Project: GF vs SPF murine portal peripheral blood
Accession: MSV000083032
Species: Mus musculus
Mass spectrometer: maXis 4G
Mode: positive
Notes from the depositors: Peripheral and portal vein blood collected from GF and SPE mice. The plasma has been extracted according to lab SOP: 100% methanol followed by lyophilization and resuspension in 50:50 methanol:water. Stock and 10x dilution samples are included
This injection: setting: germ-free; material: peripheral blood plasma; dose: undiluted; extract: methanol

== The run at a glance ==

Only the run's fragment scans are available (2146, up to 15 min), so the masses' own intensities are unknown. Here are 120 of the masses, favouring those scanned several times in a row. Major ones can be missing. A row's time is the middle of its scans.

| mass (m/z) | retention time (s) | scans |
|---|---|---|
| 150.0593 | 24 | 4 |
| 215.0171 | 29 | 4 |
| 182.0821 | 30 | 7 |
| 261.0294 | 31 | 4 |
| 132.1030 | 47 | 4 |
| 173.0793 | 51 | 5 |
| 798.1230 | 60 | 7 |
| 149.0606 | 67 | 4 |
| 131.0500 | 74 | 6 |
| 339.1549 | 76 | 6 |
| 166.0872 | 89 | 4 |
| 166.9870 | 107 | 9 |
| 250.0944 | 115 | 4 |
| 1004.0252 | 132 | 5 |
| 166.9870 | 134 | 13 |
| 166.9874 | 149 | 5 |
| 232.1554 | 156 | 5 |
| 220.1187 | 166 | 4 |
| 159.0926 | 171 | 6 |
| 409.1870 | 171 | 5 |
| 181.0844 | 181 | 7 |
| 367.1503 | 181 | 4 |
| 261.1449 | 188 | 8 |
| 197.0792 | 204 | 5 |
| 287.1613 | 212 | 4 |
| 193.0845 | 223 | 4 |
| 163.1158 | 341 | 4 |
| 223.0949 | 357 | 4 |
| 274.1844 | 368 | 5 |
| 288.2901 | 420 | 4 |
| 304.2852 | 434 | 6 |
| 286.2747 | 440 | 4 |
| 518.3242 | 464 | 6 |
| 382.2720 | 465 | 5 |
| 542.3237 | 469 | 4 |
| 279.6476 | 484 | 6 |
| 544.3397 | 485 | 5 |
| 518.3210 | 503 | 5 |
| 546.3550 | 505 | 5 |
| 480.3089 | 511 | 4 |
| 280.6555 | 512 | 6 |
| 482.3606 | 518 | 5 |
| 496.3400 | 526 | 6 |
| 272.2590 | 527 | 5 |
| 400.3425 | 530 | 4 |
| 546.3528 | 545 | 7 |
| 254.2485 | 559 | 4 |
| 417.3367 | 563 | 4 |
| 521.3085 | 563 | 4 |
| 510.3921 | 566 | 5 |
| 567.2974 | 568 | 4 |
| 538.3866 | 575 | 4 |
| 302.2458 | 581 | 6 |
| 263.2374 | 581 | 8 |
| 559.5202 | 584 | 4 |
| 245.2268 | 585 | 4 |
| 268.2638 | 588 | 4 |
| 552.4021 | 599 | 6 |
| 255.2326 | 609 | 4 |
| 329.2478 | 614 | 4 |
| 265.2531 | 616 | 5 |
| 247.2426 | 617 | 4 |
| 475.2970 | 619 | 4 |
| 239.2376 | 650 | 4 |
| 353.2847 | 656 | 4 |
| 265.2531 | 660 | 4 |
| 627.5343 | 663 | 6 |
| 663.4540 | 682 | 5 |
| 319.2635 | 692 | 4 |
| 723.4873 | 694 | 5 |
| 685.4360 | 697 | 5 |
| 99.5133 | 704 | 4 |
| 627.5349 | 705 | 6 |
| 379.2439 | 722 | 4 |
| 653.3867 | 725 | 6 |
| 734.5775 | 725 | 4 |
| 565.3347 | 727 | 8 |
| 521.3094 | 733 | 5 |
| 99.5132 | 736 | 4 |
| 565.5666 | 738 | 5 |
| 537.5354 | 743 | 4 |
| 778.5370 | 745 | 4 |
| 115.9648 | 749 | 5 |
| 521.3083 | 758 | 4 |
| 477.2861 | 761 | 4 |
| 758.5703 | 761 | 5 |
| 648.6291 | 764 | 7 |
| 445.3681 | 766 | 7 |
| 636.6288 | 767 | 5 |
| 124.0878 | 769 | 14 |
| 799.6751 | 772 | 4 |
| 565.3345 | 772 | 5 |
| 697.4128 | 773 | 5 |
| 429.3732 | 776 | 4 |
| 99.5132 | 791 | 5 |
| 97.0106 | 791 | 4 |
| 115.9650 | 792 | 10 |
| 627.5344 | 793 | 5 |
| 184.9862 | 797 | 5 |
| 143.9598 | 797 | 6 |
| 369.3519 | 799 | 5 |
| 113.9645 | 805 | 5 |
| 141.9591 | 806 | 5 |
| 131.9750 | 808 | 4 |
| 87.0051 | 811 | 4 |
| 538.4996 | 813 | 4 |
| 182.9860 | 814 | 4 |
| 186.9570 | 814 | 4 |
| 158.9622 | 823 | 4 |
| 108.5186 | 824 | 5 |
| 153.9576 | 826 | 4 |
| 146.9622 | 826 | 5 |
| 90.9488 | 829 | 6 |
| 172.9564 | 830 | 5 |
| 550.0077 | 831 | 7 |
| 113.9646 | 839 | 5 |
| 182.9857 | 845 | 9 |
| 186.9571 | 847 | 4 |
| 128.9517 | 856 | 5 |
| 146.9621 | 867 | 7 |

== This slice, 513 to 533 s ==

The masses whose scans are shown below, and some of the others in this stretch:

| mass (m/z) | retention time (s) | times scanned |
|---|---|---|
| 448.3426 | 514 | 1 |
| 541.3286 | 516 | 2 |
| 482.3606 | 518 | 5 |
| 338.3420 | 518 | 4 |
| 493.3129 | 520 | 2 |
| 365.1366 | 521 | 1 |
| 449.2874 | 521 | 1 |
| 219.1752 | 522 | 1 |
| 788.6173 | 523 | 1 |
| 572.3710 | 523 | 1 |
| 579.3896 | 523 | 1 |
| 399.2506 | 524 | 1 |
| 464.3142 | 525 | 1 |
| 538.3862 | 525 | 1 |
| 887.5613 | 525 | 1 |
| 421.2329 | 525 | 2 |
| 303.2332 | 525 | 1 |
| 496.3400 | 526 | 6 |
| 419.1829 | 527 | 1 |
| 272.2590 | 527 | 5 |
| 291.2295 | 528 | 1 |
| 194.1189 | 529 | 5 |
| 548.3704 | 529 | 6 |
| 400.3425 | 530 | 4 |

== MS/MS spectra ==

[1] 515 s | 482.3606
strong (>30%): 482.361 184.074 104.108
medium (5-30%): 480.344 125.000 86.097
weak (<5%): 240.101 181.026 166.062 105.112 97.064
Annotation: Likely the lipid LPC O-16:0 (C24H52NO6P, [M+H]+). (p = 0.74).
Fragment ions: 482.361 C24H53NO6P+ precursor | 184.074 C5H15NO4P+ | 181.026 C5H10O5P+ | 125.000 C2H6O4P+ | 104.108 C5H14NO+ | 86.097 C5H12N+

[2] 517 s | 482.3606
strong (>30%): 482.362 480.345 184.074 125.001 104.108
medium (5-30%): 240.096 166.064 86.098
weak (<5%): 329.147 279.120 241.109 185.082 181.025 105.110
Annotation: Likely the lipid LPC O-16:0 (C24H52NO6P, [M+H]+). (p = 0.72).
Fragment ions: 482.362 C24H53NO6P+ precursor | 184.074 C5H15NO4P+ | 166.064 C5H13NO3P+ | 125.001 C2H6O4P+ | 104.108 C5H14NO+ | 86.098 C5H12N+

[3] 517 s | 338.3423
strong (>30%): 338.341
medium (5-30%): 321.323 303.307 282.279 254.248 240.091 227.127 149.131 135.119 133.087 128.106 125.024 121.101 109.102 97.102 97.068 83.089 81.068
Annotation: Composition C22H44NO+; not identified further.

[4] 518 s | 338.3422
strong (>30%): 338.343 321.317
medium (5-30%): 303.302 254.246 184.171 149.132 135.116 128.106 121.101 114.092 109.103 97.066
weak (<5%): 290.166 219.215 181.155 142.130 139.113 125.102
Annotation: Likely the lipid FA 22:1 amide (C22H43NO, [M+H]+). (p = 0.88).
Fragment ions: 338.343 C22H44NO+ precursor | 321.317 C22H41O+ (loss of NH3) | 184.171 C11H22NO+ | 149.132 C11H17+ | 139.113 C9H15O+ | 121.101 C9H13+ | 114.092 C6H12NO+ | 109.103 C8H13+ | 97.066 C6H9O+

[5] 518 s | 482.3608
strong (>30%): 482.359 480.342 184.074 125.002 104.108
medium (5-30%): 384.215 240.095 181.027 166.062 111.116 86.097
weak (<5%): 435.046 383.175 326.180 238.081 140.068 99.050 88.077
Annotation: Likely the lipid LPC O-16:0 (C24H52NO6P, [M+H]+). (p = 0.70).
Fragment ions: 482.359 C24H53NO6P+ precursor | 184.074 C5H15NO4P+ | 181.027 C5H10O5P+ | 166.062 C5H13NO3P+ | 125.002 C2H6O4P+ | 111.116 C8H15+ | 104.108 C5H14NO+ | 88.077 C4H10NO+ | 86.097 C5H12N+

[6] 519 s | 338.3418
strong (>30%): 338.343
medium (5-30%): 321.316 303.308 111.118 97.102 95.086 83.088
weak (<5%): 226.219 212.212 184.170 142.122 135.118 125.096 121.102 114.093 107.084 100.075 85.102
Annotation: C22H44NO+; most likely C22H43NO as [M+H]+. No structure assigned. (p = 0.94). Class: Fatty Acyls.
Fragment ions: 338.343 C22H44NO+ precursor | 321.316 C22H41O+ (loss of NH3) | 303.308 C22H39+ (loss of H2O + NH3) | 226.219 C14H28NO+ | 184.170 C11H22NO+ | 142.122 C8H16NO+ | 135.118 C10H15+ | 125.096 C8H13O+ | 121.102 C9H13+ | 114.093 C6H12NO+ | 111.118 C8H15+ | 97.102 C7H13+ | 95.086 C7H11+ | 85.102 C6H13+

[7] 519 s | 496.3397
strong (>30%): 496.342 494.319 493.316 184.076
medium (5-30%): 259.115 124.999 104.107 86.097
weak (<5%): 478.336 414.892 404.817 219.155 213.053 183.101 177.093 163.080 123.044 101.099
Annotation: [M+H]+ of LPC 16:0, C24H50NO7P (rule-based lipid annotation).
Fragment ions: 496.342 C24H51NO7P+ precursor | 478.336 C24H49NO6P+ (loss of H2O) | 124.999 C2H6O4P+ | 104.107 C5H14NO+ | 86.097 C5H12N+

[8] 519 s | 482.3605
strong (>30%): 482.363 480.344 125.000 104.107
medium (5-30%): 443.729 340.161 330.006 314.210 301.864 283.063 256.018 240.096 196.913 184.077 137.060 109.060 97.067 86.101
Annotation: Composition C24H53NO6P+; not identified further. This scan alone may not settle the call.

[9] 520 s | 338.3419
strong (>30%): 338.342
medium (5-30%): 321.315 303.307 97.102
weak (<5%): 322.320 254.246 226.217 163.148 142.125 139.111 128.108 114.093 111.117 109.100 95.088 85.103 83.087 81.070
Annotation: C22H44NO+; most likely C22H43NO as [M+H]+. No structure assigned. (p = 0.96). Class: Fatty Acyls.
Fragment ions: 338.342 C22H44NO+ precursor | 321.315 C22H41O+ (loss of NH3) | 303.307 C22H39+ (loss of H2O + NH3) | 226.217 C14H28NO+ | 163.148 C12H19+ | 128.108 C7H14NO+ | 114.093 C6H12NO+ | 111.117 C8H15+ | 97.102 C7H13+ | 85.103 C6H13+ | 83.087 C6H11+ | 81.070 C6H9+

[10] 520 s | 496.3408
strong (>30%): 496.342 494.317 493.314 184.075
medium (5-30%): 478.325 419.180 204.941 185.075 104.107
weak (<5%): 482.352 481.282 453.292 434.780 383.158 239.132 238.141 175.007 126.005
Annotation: Level 3: LPC 16:0 | C24H50NO7P | [M+H]+.
Fragment ions: 496.342 C24H51NO7P+ precursor | 104.107 C5H14NO+

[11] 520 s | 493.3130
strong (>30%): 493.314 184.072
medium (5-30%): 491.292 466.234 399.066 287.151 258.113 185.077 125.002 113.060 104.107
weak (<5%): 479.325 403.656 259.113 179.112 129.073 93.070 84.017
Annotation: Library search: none. No confident formula. Small ions: 104.107 C5H14NO+, 93.070 C7H9+. Possible markers: 104.107 (choline).

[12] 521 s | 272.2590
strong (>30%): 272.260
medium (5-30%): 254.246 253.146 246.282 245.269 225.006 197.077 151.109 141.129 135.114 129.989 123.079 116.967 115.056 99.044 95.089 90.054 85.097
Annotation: C16H34NO2+; most likely C16H33NO2 as [M+H]+. No structure assigned.

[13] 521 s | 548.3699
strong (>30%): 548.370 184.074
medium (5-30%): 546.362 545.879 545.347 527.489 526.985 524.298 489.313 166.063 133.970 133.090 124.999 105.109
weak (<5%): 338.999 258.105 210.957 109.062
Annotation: Best ion formula, uncertain: C28H55NO7P+. (p = 0.57). Class: Glycerophospholipids.
Fragment ions: 548.370 C28H55NO7P+ precursor | 184.074 C5H15NO4P+ | 166.063 C5H13NO3P+ | 124.999 C2H6O4P+

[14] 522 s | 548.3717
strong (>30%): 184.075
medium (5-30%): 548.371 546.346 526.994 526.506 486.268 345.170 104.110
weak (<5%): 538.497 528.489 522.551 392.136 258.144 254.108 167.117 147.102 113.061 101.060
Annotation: Tentatively the lipid LPC 20:2 (C28H54NO7P, [M+H]+). (p = 0.69).
Fragment ions: 548.371 C28H55NO7P+ precursor | 184.075 C5H15NO4P+ | 147.102 C7H15O3+ | 113.061 C6H9O2+ | 101.060 C5H9O2+

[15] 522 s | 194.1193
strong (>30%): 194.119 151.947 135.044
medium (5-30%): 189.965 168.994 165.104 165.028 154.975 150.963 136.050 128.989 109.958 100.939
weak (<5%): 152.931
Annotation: Composition C11H16NO2+; not identified further. This scan alone may not settle the call.

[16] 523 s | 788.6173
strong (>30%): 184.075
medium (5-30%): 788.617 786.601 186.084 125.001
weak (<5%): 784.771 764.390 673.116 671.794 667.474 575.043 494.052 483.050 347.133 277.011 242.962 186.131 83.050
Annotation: phosphatidylcholine; PC 36:1; C44H86NO8P; [M+H]+. Sum composition; the individual chains are not resolved.
Fragment ions: 788.617 C44H87NO8P+ precursor | 125.001 C2H6O4P+ | 83.050 C5H7O+

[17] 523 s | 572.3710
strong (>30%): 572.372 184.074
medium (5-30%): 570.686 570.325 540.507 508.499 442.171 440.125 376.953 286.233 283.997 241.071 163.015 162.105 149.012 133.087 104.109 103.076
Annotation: lysophosphatidylcholine; LPC 22:4; C30H54NO7P; [M+H]+.
Fragment ions: 572.372 C30H55NO7P+ precursor | 184.074 C5H15NO4P+ | 163.015 C5H8O4P+ | 104.109 C5H14NO+ | 103.076 C5H11O2+

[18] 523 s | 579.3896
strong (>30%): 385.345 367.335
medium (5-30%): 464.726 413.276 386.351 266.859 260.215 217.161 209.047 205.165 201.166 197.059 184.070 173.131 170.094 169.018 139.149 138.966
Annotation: Best ion formula, uncertain: C33H55O8+. (p = 0.76).
Fragment ions: 385.345 C27H45O+ | 367.335 C27H43+ | 217.161 C15H21O+ | 209.047 C10H9O5+ | 201.166 C15H21+ | 197.059 C13H9O2+ | 139.149 C10H19+

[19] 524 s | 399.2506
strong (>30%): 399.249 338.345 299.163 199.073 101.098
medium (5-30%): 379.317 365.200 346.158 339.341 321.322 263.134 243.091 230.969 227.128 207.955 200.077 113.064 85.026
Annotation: Tentatively Tri(butoxyethyl)phosphate, CCCCOCCOP(=O)(OCCOCCCC)OCCOCCCC (C18H39O7P, [M+H]+). Some main peaks are unassigned, so the spectrum may be mixed.

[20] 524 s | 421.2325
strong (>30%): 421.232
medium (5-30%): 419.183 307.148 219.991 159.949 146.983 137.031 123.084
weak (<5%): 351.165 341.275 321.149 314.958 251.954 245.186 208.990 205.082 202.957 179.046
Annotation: Appears at about the same time as scan 19, and the two masses fit one molecule, C18H39O7P, as [M+H]+ there and [M+Na]+ here. That would make the ion C18H39NaO7P+.

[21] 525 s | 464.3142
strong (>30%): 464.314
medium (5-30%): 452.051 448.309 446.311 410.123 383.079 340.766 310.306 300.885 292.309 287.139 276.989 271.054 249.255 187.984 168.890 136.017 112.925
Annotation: Best ion formula, uncertain: C23H47NO6P+. This scan alone may not settle the call. Some main peaks are unassigned, so the spectrum may be mixed.

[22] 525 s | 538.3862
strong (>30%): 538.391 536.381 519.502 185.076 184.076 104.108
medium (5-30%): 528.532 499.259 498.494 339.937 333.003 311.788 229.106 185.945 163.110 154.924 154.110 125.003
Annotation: lysophosphatidylcholine; LPC 19:0; C27H56NO7P; [M+H]+.
Fragment ions: 538.391 C27H57NO7P+ precursor | 104.108 C5H14NO+

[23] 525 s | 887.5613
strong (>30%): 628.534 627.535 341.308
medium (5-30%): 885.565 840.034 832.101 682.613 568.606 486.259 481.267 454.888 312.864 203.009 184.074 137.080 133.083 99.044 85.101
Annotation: Best ion formula, uncertain: C47H84O13P+. This scan alone may not settle the call.

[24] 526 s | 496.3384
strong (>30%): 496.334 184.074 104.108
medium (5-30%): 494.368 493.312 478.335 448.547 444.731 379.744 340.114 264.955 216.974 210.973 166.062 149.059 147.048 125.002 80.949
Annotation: Fragments are those of a lysophosphatidylcholine. Mass fits LPC 16:0, C24H50NO7P, as [M+H]+. The spectrum gives chain length, not branching or attachment site.
Fragment ions: 478.335 C24H49NO6P+ (loss of H2O) | 184.074 C5H15NO4P+ | 166.062 C5H13NO3P+ | 104.108 C5H14NO+

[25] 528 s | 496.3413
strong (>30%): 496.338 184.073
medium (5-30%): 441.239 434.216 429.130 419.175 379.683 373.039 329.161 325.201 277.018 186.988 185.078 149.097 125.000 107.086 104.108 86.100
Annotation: Level 3: LPC 16:0 | C24H50NO7P | [M+H]+.
Fragment ions: 496.338 C24H51NO7P+ precursor | 184.073 C5H15NO4P+ | 149.097 C10H13O+ | 125.000 C2H6O4P+ | 107.086 C8H11+ | 104.108 C5H14NO+

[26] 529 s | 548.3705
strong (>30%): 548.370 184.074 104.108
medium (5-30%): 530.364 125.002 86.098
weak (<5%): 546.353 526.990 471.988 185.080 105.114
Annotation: LPC 20:2, C28H54NO7P, [M+H]+; lysophosphatidylcholine by its class-specific fragments.
Fragment ions: 548.370 C28H55NO7P+ precursor | 530.364 C28H53NO6P+ (loss of H2O) | 184.074 C5H15NO4P+ | 125.002 C2H6O4P+ | 104.108 C5H14NO+ | 86.098 C5H12N+

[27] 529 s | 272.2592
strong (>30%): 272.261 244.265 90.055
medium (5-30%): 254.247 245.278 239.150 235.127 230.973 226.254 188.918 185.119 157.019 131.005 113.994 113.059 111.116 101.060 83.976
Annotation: Composition C16H34NO2+; not identified further. (p = 0.94).
Fragment ions: 272.261 C16H34NO2+ precursor | 254.247 C16H32NO+ (loss of H2O) | 244.265 C15H34NO+ (loss of CO) | 226.254 C15H32N+ (loss of CH2O2) | 113.059 C6H9O2+ | 111.116 C8H15+ | 101.060 C5H9O2+ | 90.055 C3H8NO2+

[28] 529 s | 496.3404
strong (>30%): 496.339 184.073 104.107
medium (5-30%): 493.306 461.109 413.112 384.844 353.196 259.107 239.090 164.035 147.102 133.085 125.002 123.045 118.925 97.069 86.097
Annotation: Lipid: LPC 16:0 (C24H50NO7P, [M+H]+).
Fragment ions: 496.339 C24H51NO7P+ precursor | 184.073 C5H15NO4P+ | 164.035 C8H6NO3+ | 147.102 C7H15O3+ | 123.045 C7H7O2+ | 104.107 C5H14NO+ | 86.097 C5H12N+

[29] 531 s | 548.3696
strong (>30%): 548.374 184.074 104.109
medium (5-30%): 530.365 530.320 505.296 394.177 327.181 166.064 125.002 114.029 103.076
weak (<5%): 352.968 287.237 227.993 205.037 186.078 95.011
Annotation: Level 3: LPC 20:2 | C28H54NO7P | [M+H]+.
Fragment ions: 548.374 C28H55NO7P+ precursor | 530.365 C28H53NO6P+ (loss of H2O) | 287.237 C20H31O+ | 184.074 C5H15NO4P+ | 166.064 C5H13NO3P+ | 125.002 C2H6O4P+ | 104.109 C5H14NO+ | 103.076 C5H11O2+

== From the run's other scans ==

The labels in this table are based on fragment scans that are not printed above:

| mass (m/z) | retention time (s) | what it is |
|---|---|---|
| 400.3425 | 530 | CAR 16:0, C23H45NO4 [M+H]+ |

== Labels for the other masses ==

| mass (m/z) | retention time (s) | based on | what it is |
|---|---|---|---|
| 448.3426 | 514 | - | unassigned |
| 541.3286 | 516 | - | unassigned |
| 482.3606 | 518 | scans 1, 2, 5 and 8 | likely LPC O-16:0, C24H52NO6P [M+H]+ |
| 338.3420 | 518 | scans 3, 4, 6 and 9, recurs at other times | likely FA 22:1 amide, C22H43NO [M+H]+, usually a lab contaminant (perhaps background, or a peak's tail) |
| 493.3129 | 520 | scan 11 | unassigned |
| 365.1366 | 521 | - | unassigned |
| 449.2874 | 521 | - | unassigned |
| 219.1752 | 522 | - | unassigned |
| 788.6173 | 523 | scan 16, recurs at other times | PC 36:1, C44H86NO8P [M+H]+ (perhaps background, or a peak's tail) |
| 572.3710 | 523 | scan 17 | LPC 22:4, C30H54NO7P [M+H]+ |
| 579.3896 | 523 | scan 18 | tentatively C33H55O8+ |
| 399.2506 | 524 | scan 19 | tentatively Tri(butoxyethyl)phosphate, C18H39O7P [M+H]+ (the spectrum may be mixed), usually a lab contaminant |
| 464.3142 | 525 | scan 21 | tentatively C23H47NO6P+ (the spectrum may be mixed) |
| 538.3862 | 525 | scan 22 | LPC 19:0, C27H56NO7P [M+H]+ |
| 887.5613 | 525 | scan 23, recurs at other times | tentatively C47H84O13P+ (perhaps background, or a peak's tail) |
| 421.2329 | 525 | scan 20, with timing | probably [M+Na]+ of the molecule that gives 399.2506 (tentatively Tri(butoxyethyl)phosphate), usually a lab contaminant |
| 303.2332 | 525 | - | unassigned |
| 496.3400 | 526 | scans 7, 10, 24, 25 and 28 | LPC 16:0, C24H50NO7P [M+H]+ |
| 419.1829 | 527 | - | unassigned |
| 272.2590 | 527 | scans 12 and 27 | probably C16H33NO2 [M+H]+ |
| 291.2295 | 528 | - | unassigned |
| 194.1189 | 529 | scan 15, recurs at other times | probably C11H16NO2+ (perhaps background, or a peak's tail) |
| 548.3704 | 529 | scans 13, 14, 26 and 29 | LPC 20:2, C28H54NO7P [M+H]+ |

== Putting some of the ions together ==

- At 524 s, 2 masses probably come from one molecule, tentatively Tri(butoxyethyl)phosphate (C18H39O7P), usually a lab contaminant: 399.2506 [M+H]+ and 421.2329 [M+Na]+.